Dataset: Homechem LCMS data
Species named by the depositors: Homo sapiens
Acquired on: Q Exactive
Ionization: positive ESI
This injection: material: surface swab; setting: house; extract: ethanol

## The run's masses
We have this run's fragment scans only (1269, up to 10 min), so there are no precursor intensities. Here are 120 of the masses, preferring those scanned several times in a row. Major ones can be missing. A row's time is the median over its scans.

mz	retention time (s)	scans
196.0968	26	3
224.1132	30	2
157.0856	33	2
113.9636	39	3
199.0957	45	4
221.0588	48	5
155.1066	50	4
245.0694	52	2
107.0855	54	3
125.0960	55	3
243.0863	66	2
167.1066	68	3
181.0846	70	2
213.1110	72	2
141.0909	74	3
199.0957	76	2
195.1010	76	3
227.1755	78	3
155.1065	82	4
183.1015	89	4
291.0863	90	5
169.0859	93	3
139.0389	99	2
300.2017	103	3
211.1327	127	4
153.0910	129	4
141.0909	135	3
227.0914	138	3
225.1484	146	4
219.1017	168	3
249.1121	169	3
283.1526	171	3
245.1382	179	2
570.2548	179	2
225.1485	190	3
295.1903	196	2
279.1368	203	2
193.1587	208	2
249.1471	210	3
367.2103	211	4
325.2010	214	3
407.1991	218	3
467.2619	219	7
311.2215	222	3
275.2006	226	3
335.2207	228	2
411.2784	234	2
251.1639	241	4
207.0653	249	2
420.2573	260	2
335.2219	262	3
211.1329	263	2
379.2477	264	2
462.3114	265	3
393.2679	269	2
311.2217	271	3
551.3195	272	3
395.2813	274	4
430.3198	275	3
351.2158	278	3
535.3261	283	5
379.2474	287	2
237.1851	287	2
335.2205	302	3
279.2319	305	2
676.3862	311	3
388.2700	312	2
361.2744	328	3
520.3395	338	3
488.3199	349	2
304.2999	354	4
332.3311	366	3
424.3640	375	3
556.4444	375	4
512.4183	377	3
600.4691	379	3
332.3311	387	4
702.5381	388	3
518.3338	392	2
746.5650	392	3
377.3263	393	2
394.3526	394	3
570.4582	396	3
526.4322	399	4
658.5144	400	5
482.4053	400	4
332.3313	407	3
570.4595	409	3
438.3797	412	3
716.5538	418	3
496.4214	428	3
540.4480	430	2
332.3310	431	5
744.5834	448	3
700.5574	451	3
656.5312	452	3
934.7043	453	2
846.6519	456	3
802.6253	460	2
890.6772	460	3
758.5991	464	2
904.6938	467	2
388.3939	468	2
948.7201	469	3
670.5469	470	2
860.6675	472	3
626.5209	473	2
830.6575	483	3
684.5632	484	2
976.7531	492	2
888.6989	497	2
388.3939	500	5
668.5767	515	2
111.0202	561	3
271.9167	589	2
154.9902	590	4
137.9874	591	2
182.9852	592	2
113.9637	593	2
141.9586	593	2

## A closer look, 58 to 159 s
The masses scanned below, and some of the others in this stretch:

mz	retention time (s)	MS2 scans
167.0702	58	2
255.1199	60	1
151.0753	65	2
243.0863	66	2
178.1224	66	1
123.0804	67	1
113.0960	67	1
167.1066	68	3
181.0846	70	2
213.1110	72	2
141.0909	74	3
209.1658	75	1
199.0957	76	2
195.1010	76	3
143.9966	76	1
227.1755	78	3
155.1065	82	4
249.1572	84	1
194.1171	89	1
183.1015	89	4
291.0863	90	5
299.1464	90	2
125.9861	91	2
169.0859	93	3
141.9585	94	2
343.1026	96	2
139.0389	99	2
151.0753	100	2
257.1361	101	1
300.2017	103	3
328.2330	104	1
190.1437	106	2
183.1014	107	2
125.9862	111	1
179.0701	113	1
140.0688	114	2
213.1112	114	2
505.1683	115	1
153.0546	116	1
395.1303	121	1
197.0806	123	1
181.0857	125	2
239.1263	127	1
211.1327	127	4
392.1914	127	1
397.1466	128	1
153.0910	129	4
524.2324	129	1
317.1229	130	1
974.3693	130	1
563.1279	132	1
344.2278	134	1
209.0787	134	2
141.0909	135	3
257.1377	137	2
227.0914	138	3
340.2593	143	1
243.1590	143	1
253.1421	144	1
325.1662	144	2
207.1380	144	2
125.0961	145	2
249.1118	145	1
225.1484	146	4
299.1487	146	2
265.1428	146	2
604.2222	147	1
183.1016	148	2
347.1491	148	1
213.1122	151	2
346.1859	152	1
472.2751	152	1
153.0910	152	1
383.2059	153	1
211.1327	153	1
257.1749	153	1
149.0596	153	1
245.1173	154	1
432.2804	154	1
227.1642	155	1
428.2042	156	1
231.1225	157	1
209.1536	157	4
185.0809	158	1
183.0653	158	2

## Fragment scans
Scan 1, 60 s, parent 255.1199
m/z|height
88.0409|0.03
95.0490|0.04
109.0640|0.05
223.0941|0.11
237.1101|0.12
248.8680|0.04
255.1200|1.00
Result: Tentative composition C11H20NaO5+.
Assigned peaks: 255.1200 C11H20NaO5+ (precursor); 237.1101 C11H18NaO4+; 223.0941 C10H16NaO4+; 109.0640 C7H9O+; 95.0490 C6H7O+

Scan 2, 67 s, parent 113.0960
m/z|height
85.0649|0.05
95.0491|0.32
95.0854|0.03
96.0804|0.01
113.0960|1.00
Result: Ion C7H13O+, likely [M+H]+ of C7H12O; structure open.

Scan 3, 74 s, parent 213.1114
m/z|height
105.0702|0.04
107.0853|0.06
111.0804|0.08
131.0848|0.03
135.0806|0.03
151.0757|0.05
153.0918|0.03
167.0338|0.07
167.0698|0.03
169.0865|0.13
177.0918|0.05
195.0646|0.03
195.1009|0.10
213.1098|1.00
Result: Losses from the precursor: H2O to 195.1009, C2H6O to 167.0698. Ranked ion formulas (unconfirmed): C11H17O4+, score 0.84. Top candidate: [M+H]+ of C11H16O4. If C11H17O4+: fragment formulas: 195.1009 C11H15O3+, 177.0918 C11H13O2+, 169.0865 C9H13O3+, 167.0698 C9H11O3+, 153.0918 C9H13O2+, 151.0757 C9H11O2+, 135.0806 C9H11O+, 131.0848 C10H11+, 111.0804 C7H11O+, 107.0853 C8H11+, 105.0702 C8H9+. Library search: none.

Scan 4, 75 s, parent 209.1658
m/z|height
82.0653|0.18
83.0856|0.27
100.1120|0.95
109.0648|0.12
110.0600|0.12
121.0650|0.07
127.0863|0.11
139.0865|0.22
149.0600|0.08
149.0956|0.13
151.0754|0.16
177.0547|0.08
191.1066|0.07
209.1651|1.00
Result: Ion C12H21N2O+, likely [M+H]+ of C12H20N2O; structure open.
Assigned peaks: 209.1651 C12H21N2O+ (precursor); 149.0956 C10H13O+; 139.0865 C7H11N2O+; 127.0863 C6H11N2O+; 121.0650 C8H9O+; 110.0600 C6H8NO+; 109.0648 C7H9O+; 100.1120 C6H14N+; 83.0856 C6H11+; 82.0653 C5H8N+

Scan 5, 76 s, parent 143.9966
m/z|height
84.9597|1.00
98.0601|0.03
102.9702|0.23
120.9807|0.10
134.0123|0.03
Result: Probably not a sample metabolite as such: calcium adduct ion, CaC4H5N2Na+.

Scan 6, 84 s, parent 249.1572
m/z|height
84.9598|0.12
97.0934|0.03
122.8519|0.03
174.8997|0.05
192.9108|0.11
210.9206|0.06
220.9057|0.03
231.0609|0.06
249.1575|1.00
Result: Composition C12H22N2NaO2+; not identified further. Another ion of the same compound would help confirm this.

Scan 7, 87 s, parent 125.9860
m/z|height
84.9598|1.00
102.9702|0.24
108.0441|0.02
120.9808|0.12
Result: Probably not a sample metabolite as such: calcium adduct ion, CaC3H4NO2+.

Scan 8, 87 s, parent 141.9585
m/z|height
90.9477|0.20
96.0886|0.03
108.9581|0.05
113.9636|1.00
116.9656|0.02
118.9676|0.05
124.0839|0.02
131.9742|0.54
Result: Reads as inorganic or metal-containing ion.

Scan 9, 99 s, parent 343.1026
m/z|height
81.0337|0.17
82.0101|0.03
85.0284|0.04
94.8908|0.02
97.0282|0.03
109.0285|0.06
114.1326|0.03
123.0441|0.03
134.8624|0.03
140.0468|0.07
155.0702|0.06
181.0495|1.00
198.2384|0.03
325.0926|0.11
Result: Tentatively COc1cc(C(=O)OCC2OC(O)C(O)C(O)C2O)cc(OC)c1O or a related isomer (C15H20O10, [M+H-H2O]+). Class: Tannins.
Assigned peaks: 325.0926 C15H17O8+; 181.0495 C9H9O4+; 155.0702 C8H11O3+; 109.0285 C6H5O2+; 85.0284 C4H5O2+; 81.0337 C5H5O+

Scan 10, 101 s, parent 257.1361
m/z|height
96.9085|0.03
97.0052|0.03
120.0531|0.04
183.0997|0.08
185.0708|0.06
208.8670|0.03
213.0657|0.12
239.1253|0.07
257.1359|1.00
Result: Composition C11H22NaO5+; not identified further. This scan alone may not settle the call.

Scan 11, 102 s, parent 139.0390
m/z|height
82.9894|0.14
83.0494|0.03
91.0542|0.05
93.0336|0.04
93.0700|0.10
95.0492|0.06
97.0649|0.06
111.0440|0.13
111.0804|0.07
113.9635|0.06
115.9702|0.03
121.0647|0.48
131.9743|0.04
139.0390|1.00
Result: Composition C7H7O3+; not identified further.

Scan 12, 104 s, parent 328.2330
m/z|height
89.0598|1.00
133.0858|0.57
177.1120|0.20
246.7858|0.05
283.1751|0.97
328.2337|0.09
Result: Tentatively CCOCCOCCOCCOCCOCCOCCO (C14H30O7, [M+NH4]+). Class: Organooxygen compounds.
Assigned peaks: 328.2337 C14H34NO7+ (precursor); 283.1751 C12H27O7+; 177.1120 C8H17O4+; 133.0858 C6H13O3+; 89.0598 C4H9O2+
Possible structures for C14H30O7 [M+NH4]+ (probability): 63% CCOCCOCCOCCOCCOCCOCCO; 37% not listed

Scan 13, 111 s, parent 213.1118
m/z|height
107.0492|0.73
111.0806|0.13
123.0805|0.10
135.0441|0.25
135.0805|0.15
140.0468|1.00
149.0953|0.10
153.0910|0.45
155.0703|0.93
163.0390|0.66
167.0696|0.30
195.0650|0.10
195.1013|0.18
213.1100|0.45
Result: Tentative composition C11H17O4+. Class: Phenols. This scan alone may not settle the call.
Assigned peaks: 213.1100 C11H17O4+ (precursor); 195.1013 C11H15O3+; 167.0696 C9H11O3+; 155.0703 C8H11O3+; 153.0910 C9H13O2+; 149.0953 C10H13O+; 140.0468 C7H8O3+•; 135.0805 C9H11O+; 135.0441 C8H7O2+; 123.0805 C8H11O+; 111.0806 C7H11O+; 107.0492 C7H7O+

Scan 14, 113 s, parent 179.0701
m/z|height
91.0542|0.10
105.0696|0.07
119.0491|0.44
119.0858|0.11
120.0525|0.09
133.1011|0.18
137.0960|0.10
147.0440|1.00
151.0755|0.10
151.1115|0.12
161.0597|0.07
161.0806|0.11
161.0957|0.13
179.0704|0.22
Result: Tentatively Methyl 4-hydroxycinnamate, COC(=O)C=Cc1ccc(O)cc1 or a related isomer (C10H10O3, [M+H]+).
Assigned peaks: 179.0704 C10H11O3+ (precursor); 161.0597 C10H9O2+; 151.0755 C9H11O2+; 147.0440 C9H7O2+; 119.0491 C8H7O+; 105.0696 C8H9+; 91.0542 C7H7+
Possible structures for C10H10O3 [M+H]+ (probability): 34% Methyl 4-hydroxycinnamate, COC(=O)C=Cc1ccc(O)cc1; 7% Coniferyl aldehyde, COc1cc(C=CC=O)ccc1O; 59% not listed

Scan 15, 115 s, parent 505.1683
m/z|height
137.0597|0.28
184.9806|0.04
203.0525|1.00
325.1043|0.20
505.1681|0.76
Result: Tentatively Hovetrichoside A, COc1cc(C(CO)C(OC2OC(CO)C(O)C(O)C2O)c2ccc(O)c(OC)c2)ccc1O or a related isomer (C23H30O11, [M+Na]+). Class: Stilbenes.
Assigned peaks: 505.1681 C23H30NaO11+ (precursor); 325.1043 C17H18NaO5+; 203.0525 C6H12NaO6+; 137.0597 C8H9O2+

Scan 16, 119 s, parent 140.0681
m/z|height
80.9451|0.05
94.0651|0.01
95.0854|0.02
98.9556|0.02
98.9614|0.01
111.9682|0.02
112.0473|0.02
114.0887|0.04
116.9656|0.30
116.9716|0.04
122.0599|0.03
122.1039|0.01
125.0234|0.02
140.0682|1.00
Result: Reads as inorganic or metal-containing ion.

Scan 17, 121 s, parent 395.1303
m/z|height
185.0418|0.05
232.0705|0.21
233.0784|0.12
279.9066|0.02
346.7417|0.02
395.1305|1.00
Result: Tentatively Syringin, COc1cc(C=CCO)cc(OC)c1OC1OC(CO)C(O)C(O)C1O or a related isomer (C17H24O9, [M+Na]+).
Assigned peaks: 395.1305 C17H24NaO9+ (precursor); 233.0784 C11H14NaO4+; 232.0705 C11H13NaO4+•; 185.0418 C6H10NaO5+
Possible structures for C17H24O9 [M+Na]+ (probability): 41% Syringin, COc1cc(C=CCO)cc(OC)c1OC1OC(CO)C(O)C(O)C1O; 10% COc1cc(C=CCO)cc(CO)c1OC1OC(CO)C(O)C(O)C1O; 10% COc1cc(C=CCO)c(OC)c(OC2OC(CO)C(O)C(O)C2O)c1; 3% COc1cc(C=CCO)cc(OC2OC(CO)C(O)C(O)C2O)c1OC (in silico); 36% not listed

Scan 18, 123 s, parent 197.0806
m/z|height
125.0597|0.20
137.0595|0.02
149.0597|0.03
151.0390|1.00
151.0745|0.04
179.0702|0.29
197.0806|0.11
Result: Tentatively beta-Hydroxypropiovanillone, COc1cc(C(=O)CCO)ccc1O (C10H12O4, [M+H]+). Class: Organooxygen compounds.
Assigned peaks: 197.0806 C10H13O4+ (precursor); 179.0702 C10H11O3+; 151.0745 C9H11O2+; 151.0390 C8H7O3+; 125.0597 C7H9O2+
Possible structures for C10H12O4 [M+H]+ (probability): 59% beta-Hydroxypropiovanillone, COc1cc(C(=O)CCO)ccc1O; 3% 3-hydroxy-1-(3-hydroxy-4-methoxyphenyl)propan-1-one, COc1ccc(C(=O)CCO)cc1O; 38% not listed

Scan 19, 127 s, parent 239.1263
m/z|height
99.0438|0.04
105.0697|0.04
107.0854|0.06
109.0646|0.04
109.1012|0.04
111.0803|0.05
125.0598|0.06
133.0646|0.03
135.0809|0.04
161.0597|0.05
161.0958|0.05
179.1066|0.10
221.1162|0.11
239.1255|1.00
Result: Ion C11H20NaO4+, likely [M+Na]+ of C11H20O4; structure open. This scan alone may not settle the call.
Assigned peaks: 239.1255 C11H20NaO4+ (precursor); 179.1066 C11H15O2+; 161.0958 C11H13O+; 135.0809 C9H11O+; 133.0646 C9H9O+; 125.0598 C7H9O2+; 111.0803 C7H11O+; 109.1012 C8H13+; 109.0646 C7H9O+; 107.0854 C8H11+; 105.0697 C8H9+; 99.0438 C5H7O2+

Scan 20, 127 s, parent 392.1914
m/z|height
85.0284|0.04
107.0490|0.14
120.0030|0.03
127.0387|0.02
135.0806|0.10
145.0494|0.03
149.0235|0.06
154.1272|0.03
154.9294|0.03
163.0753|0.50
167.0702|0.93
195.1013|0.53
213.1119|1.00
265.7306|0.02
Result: Tentatively Dihydrosyringin, COc1cc(CCCO)cc(OC)c1OC1OC(CO)C(O)C(O)C1O or a related isomer (C17H26O9, [M+NH4]+). Class: Organooxygen compounds.
Assigned peaks: 213.1119 C11H17O4+; 195.1013 C11H15O3+; 167.0702 C9H11O3+; 163.0753 C10H11O2+; 149.0235 C8H5O3+; 135.0806 C9H11O+; 107.0490 C7H7O+; 85.0284 C4H5O2+

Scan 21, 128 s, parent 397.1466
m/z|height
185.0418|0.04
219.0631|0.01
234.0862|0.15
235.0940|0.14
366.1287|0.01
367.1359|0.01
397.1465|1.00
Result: Appears at about the same time as scan 20, and the two masses fit one molecule, C17H26O9, as [M+NH4]+ there and [M+Na]+ here. Tentatively Dihydrosyringin, COc1cc(CCCO)cc(OC)c1OC1OC(CO)C(O)C(O)C1O or a related isomer (C17H26O9, [M+Na]+). Class: Organooxygen compounds.
Assigned peaks: 397.1465 C17H26NaO9+ (precursor); 367.1359 C16H24NaO8+; 235.0940 C11H16NaO4+; 234.0862 C11H15NaO4+•; 219.0631 C10H12NaO4+; 185.0418 C6H10NaO5+

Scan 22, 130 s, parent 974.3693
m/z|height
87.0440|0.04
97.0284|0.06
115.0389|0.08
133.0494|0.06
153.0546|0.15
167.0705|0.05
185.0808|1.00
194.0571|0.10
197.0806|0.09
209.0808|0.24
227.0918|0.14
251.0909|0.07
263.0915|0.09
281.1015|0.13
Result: Tentative composition C40H64NO26+.
Assigned peaks: 281.1015 C14H17O6+; 263.0915 C14H15O5+; 251.0909 C13H15O5+; 227.0918 C11H15O5+; 209.0808 C11H13O4+; 197.0806 C10H13O4+; 185.0808 C9H13O4+; 167.0705 C9H11O3+; 153.0546 C8H9O3+; 133.0494 C5H9O4+; 115.0389 C5H7O3+; 97.0284 C5H5O2+; 87.0440 C4H7O2+

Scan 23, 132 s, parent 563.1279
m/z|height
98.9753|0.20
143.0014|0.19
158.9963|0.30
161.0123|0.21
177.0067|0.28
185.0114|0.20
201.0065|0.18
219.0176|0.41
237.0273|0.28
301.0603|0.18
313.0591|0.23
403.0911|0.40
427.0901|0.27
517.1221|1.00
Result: Losses from the precursor: CH2O2 to 517.1221. No formula scored well. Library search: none.

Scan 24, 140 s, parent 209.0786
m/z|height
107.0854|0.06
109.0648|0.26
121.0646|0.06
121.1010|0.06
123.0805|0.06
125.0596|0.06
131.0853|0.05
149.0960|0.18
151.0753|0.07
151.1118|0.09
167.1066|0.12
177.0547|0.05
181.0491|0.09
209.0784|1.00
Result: Ion C9H14NaO4+, likely [M+Na]+ of C9H14O4; structure open. Another ion of the same compound would help confirm this.
Assigned peaks: 209.0784 C9H14NaO4+ (precursor); 151.0753 C9H11O2+; 125.0596 C7H9O2+; 123.0805 C8H11O+; 121.0646 C8H9O+; 109.0648 C7H9O+; 107.0854 C8H11+

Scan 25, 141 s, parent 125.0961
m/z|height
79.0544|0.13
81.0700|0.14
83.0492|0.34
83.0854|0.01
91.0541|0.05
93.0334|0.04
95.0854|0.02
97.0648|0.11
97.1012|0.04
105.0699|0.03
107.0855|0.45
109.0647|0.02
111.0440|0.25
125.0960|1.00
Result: Ion C8H13O+, likely [M+H]+ of C8H12O; structure open. Class: Organooxygen compounds.
Assigned peaks: 125.0960 C8H13O+ (precursor); 109.0647 C7H9O+; 107.0855 C8H11+; 97.1012 C7H13+; 97.0648 C6H9O+; 91.0541 C7H7+; 83.0492 C5H7O+; 81.0700 C6H9+; 79.0544 C6H7+
Possible structures for C8H12O [M+H]+ (probability): 3% 2,4-dimethylcyclohex-2-en-1-one, CC1=CC(C)CCC1=O; 3% 3,4-dimethylcyclohex-2-en-1-one, CC1=CC(=O)CCC1C; 3% 1-(5-methylcyclopenten-1-yl)ethanone, CC(=O)C1=CCCC1C; 3% 2,3-Dimethyl-2-cyclohexen-1-one, CC1=C(C)C(=O)CCC1; 88% not listed

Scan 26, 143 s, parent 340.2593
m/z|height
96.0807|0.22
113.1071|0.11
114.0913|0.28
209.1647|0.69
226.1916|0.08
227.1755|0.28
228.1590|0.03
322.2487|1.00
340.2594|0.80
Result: [M+H]+ of C18H33N3O3, probably O=C1CCCCCNC(=O)CCCCCNC(=O)CCCCCN1. Class: Lactams.
Assigned peaks: 340.2594 C18H34N3O3+ (precursor); 322.2487 C18H32N3O2+; 227.1755 C12H23N2O2+; 226.1916 C12H24N3O+; 209.1647 C12H21N2O+; 114.0913 C6H12NO+; 113.1071 C6H13N2+; 96.0807 C6H10N+
Possible structures for C18H33N3O3 [M+H]+ (probability): 75% O=C1CCCCCNC(=O)CCCCCNC(=O)CCCCCN1; 25% not listed

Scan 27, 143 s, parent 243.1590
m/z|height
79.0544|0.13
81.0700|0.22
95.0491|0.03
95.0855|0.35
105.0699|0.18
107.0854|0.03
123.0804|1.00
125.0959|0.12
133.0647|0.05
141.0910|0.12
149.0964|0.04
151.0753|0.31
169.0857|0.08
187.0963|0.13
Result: Ion C13H23O4+, likely [M+H]+ of C13H22O4; structure open.
Assigned peaks: 187.0963 C9H15O4+; 169.0857 C9H13O3+; 141.0910 C8H13O2+; 133.0647 C9H9O+; 125.0959 C8H13O+; 123.0804 C8H11O+; 105.0699 C8H9+; 95.0855 C7H11+; 81.0700 C6H9+; 79.0544 C6H7+

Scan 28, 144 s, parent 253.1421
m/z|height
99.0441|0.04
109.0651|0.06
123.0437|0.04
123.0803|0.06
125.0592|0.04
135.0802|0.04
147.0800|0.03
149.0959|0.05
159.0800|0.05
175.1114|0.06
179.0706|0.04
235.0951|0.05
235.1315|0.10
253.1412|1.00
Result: Losses from the precursor: H2O to 235.1315. Low-mass fragments fit 149.0959 C10H13O+, 135.0802 C9H11O+, 123.0803 C8H11O+, 123.0437 C7H7O2+, 109.0651 C7H9O+, 99.0441 C5H7O2+. No formula scored well. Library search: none.

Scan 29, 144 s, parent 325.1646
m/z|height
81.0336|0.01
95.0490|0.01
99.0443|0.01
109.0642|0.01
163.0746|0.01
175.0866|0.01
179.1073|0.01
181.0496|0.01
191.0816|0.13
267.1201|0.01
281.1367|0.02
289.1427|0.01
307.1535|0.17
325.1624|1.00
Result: Reads as metal adduct ion.

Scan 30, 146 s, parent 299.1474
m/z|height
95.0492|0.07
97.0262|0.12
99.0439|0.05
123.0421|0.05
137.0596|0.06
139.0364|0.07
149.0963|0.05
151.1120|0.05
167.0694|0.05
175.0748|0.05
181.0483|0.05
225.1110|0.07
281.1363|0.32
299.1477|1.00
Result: Tentative composition C13H24NaO6+. This scan alone may not settle the call.
Assigned peaks: 299.1477 C13H24NaO6+ (precursor); 281.1363 C13H22NaO5+; 175.0748 C11H11O2+; 151.1120 C10H15O+; 149.0963 C10H13O+; 139.0364 C5H8NaO3+; 137.0596 C8H9O2+; 123.0421 C5H8NaO2+; 99.0439 C5H7O2+; 97.0262 C3H6NaO2+; 95.0492 C6H7O+

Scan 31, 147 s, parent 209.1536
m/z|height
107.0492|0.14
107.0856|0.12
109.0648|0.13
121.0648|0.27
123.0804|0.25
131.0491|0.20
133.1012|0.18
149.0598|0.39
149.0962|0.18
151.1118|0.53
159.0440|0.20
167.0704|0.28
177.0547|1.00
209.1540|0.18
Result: Composition C13H21O2+; not identified further.

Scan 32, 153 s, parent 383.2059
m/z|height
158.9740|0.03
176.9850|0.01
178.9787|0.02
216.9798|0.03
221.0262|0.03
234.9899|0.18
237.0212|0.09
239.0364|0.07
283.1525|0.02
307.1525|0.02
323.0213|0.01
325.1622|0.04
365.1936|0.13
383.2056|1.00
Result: Ion C18H32NaO7+, likely [M+Na]+ of C18H32O7; structure open.

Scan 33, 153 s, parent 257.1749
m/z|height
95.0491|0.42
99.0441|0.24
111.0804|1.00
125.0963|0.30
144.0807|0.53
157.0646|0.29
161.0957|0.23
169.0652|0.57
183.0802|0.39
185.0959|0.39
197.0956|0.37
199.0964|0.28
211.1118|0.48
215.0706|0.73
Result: Composition C14H25O4+; not identified further. This scan alone may not settle the call.

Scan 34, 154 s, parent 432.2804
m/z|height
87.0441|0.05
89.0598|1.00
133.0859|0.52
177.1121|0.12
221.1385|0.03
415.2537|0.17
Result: [M+NH4]+ of C18H38O10, probably Nonaethylene glycol, OCCOCCOCCOCCOCCOCCOCCOCCOCCO. Class: Organooxygen compounds.
Assigned peaks: 415.2537 C18H39O10+; 177.1121 C8H17O4+ (piece *CCOCCOCCOCCO); 133.0859 C6H13O3+ (piece *CCOCCOCCO); 89.0598 C4H9O2+ (piece *CCOCCO); 87.0441 C4H7O2+
Possible structures for C18H38O10 [M+NH4]+ (probability): 88% Nonaethylene glycol, OCCOCCOCCOCCOCCOCCOCCOCCOCCO; 12% not listed

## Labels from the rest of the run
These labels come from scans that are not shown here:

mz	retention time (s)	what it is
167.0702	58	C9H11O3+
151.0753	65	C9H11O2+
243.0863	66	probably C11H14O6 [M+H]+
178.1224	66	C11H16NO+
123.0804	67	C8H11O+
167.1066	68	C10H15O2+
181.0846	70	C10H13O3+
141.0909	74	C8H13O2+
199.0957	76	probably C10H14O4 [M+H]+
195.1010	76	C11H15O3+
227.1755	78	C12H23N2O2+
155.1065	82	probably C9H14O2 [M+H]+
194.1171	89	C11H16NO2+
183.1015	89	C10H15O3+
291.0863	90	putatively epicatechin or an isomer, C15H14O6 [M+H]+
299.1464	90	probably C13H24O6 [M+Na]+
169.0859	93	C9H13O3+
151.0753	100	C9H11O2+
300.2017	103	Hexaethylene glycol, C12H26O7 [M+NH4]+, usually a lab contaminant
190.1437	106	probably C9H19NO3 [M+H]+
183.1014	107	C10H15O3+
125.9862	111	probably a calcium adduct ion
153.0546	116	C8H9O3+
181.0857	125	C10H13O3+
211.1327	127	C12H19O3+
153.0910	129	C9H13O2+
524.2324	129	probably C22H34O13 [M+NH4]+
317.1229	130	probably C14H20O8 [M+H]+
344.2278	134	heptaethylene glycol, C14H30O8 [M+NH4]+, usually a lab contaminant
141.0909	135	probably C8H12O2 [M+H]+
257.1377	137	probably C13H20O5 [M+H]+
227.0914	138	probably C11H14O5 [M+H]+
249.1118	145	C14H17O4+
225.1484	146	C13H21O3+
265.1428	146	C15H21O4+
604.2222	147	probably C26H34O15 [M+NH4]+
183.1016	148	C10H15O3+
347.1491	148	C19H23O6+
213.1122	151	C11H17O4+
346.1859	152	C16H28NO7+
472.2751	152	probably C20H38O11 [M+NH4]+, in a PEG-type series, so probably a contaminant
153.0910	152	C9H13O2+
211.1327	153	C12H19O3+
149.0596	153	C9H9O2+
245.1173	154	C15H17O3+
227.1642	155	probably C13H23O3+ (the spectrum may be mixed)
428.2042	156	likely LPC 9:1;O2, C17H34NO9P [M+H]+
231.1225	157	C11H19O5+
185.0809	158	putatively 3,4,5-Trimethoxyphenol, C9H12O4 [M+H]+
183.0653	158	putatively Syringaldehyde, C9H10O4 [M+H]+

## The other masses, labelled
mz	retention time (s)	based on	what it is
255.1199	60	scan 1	tentatively C11H20NaO5+
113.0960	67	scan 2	probably C7H12O [M+H]+
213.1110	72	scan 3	unknown
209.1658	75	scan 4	probably C12H20N2O [M+H]+
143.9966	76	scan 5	probably a calcium adduct ion
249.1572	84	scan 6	probably C12H22N2NaO2+
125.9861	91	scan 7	probably a calcium adduct ion
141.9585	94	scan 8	probably an inorganic or metal-containing ion
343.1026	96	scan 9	tentatively COc1cc(C(=O)OCC2OC(O)C(O)C(O)C2O)cc(OC)c1O or an isomer, C15H20O10 [M+H-H2O]+
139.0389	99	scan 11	probably C7H7O3+
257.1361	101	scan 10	probably C11H22NaO5+
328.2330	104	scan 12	tentatively CCOCCOCCOCCOCCOCCOCCO, C14H30O7 [M+NH4]+, usually a lab contaminant
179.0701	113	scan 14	tentatively Methyl 4-hydroxycinnamate or an isomer, C10H10O3 [M+H]+
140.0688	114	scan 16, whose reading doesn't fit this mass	unknown
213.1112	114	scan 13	tentatively C11H17O4+
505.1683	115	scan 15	tentatively Hovetrichoside A or an isomer, C23H30O11 [M+Na]+
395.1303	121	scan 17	tentatively Syringin or an isomer, C17H24O9 [M+Na]+
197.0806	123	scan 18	tentatively beta-Hydroxypropiovanillone, C10H12O4 [M+H]+
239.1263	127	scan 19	probably C11H20O4 [M+Na]+
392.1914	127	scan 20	tentatively Dihydrosyringin or an isomer, C17H26O9 [M+NH4]+
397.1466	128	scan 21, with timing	probably [M+Na]+ of the molecule that gives 392.1914 (tentatively Dihydrosyringin or an isomer)
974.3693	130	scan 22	tentatively C40H64NO26+
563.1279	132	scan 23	unknown
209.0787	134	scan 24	probably C9H14O4 [M+Na]+
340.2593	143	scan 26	likely O=C1CCCCCNC(=O)CCCCCNC(=O)CCCCCN1, C18H33N3O3 [M+H]+, usually a lab contaminant
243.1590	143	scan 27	probably C13H22O4 [M+H]+
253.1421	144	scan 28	unknown
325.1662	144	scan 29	probably a metal adduct ion
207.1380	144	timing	probably [M+H-2H2O]+ of the molecule that gives 243.1590 (C13H22O4)
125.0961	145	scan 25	probably C8H12O [M+H]+
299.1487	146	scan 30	tentatively C13H24NaO6+
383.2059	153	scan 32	probably C18H32O7 [M+Na]+
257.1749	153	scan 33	probably C14H25O4+
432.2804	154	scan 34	likely Nonaethylene glycol, C18H38O10 [M+NH4]+, usually a lab contaminant
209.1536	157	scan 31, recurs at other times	probably C13H21O2+ (perhaps background, or a peak's tail)

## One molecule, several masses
- At 127 s, 2 masses probably come from one molecule, tentatively Dihydrosyringin or an isomer (C17H26O9): 392.1914 [M+NH4]+ and 397.1466 [M+Na]+.
- At 143 s, 2 masses probably come from one molecule, C13H22O4: 243.1590 [M+H]+ and 207.1380 [M+H-2H2O]+.